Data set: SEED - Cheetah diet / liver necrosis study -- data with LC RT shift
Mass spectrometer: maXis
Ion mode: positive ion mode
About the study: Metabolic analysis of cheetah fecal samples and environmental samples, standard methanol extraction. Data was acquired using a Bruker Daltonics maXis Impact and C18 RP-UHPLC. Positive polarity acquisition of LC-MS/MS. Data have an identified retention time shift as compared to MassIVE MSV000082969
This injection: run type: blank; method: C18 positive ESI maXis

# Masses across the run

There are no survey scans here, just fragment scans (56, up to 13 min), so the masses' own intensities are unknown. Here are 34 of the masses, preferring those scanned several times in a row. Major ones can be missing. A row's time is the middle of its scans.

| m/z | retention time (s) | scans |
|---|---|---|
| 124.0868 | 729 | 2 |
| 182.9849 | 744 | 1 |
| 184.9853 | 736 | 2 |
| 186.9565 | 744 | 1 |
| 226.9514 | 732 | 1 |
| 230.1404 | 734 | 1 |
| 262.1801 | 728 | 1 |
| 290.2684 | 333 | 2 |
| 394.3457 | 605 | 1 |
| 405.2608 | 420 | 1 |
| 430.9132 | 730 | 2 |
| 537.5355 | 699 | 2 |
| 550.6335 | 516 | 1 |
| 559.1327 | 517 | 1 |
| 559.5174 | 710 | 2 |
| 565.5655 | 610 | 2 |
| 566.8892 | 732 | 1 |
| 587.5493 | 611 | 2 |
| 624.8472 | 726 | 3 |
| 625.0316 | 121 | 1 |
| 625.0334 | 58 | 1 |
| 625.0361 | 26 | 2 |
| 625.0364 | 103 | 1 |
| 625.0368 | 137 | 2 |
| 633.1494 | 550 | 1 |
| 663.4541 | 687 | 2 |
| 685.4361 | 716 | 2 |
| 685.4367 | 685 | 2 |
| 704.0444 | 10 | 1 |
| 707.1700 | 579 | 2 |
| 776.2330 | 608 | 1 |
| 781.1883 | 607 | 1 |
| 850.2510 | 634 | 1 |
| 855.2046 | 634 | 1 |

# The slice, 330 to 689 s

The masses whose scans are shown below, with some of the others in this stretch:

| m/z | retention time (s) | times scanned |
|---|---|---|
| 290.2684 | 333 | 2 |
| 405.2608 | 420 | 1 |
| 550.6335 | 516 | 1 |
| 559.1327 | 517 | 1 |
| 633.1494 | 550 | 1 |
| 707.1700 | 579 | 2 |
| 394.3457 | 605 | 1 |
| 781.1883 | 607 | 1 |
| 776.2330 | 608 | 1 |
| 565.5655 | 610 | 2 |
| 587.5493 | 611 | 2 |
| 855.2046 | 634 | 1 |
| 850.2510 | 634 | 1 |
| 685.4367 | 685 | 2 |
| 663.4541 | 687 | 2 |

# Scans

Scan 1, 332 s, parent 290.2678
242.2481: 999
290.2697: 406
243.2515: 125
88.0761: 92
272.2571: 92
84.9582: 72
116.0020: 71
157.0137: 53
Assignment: Likely formula C16H35NO3 ([M+H]+, ion C16H36NO3+). Likely class: Organonitrogen compounds.
Chance of each structure for C16H35NO3 [M+H]+:
N,N-bis(2-hydroxyethyl)dodecan-1-amine oxide, CCCCCCCCCCCC[N+]([O-])(CCO)CCO 0.46
something else 0.54

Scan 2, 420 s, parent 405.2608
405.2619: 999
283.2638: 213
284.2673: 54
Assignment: Tentatively misoprostol, CCCCC(C)(O)CC=CC1C(O)CC(=O)C1CCCCCCC(=O)OC (C22H38O5, [M+Na]+).
Chance of each structure for C22H38O5 [M+Na]+:
misoprostol, CCCCC(C)(O)CC=CC1C(O)CC(=O)C1CCCCCCC(=O)OC 0.58
something else 0.42

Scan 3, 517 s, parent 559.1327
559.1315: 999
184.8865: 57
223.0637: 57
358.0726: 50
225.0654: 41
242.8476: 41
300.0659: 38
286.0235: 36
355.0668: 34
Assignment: Ion formula probably C25H27N4O7S2+. A better scan would help confirm this.
Chance of each structure for C25H26N4O7S2 [M+H]+:
COc1cccc(C=NNC(=O)C2CN(S(=O)(=O)c3ccccc3)CCN2S(=O)(=O)c2ccccc2)c1O 0.22
COc1cc(C=NNC(=O)C2CN(S(=O)(=O)c3ccccc3)CCN2S(=O)(=O)c2ccccc2)ccc1O 0.06
something else 0.72

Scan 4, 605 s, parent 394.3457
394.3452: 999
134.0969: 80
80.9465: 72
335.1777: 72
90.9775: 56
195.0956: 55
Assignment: Ion formula C28H44N+; adduct and structure open. A better scan would help confirm this.

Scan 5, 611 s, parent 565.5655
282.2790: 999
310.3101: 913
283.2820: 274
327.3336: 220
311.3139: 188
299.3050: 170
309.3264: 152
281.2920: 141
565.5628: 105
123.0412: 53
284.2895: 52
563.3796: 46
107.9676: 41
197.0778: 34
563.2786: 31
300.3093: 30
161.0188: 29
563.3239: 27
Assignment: Ion formula probably C36H73N2O2+. This spectrum alone may not be enough to confirm it.
Chance of each structure for C36H72N2O2 [M+H]+:
N-[2-(hexadecanoylamino)ethyl]octadecanamide, CCCCCCCCCCCCCCCCCC(=O)NCCNC(=O)CCCCCCCCCCCCCCC 0.11
CCCCCCCCCCCCCCCC(=O)NCCN(CC)C(=O)CCCCCCCCCCCCCCC (in silico) 0.05
something else 0.84

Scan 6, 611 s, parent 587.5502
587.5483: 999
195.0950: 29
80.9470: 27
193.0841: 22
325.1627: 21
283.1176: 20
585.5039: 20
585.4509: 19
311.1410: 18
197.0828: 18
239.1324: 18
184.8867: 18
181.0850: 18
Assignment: Ion formula C36H72N2NaO2+; adduct and structure open. Another ion of the same compound would help confirm this.

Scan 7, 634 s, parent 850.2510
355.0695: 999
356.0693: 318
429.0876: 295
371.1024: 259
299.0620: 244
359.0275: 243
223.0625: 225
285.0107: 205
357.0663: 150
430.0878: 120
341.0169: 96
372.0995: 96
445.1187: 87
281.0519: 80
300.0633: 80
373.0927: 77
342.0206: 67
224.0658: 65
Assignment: Likely siloxane background ion.

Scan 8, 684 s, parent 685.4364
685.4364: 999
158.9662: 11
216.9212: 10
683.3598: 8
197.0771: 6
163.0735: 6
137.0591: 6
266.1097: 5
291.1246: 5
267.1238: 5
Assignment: Ion formula probably C42H63NaO4P+. A better scan would help confirm this.

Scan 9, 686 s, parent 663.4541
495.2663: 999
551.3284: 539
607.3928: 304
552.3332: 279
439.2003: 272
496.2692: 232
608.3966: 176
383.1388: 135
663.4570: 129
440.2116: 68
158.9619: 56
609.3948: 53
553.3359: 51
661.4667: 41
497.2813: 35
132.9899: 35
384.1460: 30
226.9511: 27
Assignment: Putatively Tris(2,4-di-tert-butylphenyl)phosphate (C42H63O4P, [M+H]+): CC(C)(C)c1ccc(OP(=O)(Oc2ccc(C(C)(C)C)cc2C(C)(C)C)Oc2ccc(C(C)(C)C)cc2C(C)(C)C)c(C(C)(C)C)c1

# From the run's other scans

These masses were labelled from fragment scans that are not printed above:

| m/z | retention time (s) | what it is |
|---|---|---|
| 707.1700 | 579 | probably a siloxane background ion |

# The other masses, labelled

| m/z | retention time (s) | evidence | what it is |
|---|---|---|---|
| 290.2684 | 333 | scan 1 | probably C16H35NO3 [M+H]+ |
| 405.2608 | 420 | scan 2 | tentatively misoprostol, C22H38O5 [M+Na]+ |
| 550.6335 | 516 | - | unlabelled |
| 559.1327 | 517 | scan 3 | tentatively C25H27N4O7S2+ |
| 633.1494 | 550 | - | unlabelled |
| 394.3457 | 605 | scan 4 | probably C28H44N+ |
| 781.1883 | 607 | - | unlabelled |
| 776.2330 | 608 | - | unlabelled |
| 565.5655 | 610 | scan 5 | tentatively C36H73N2O2+ |
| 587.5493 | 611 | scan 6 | probably C36H72N2NaO2+ |
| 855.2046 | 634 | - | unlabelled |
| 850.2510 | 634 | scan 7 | probably a siloxane background ion |
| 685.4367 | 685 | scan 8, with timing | probably [M+Na]+ of the molecule that gives 663.4541 (putatively Tris(2,4-di-tert-butylphenyl)phosphate), usually a lab contaminant |
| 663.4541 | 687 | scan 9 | putatively Tris(2,4-di-tert-butylphenyl)phosphate, C42H63O4P [M+H]+, usually a lab contaminant |

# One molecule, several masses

- At 687 s, 2 masses probably come from one molecule, putatively Tris(2,4-di-tert-butylphenyl)phosphate (C42H63O4P), usually a lab contaminant: 663.4541 [M+H]+ and 685.4367 [M+Na]+.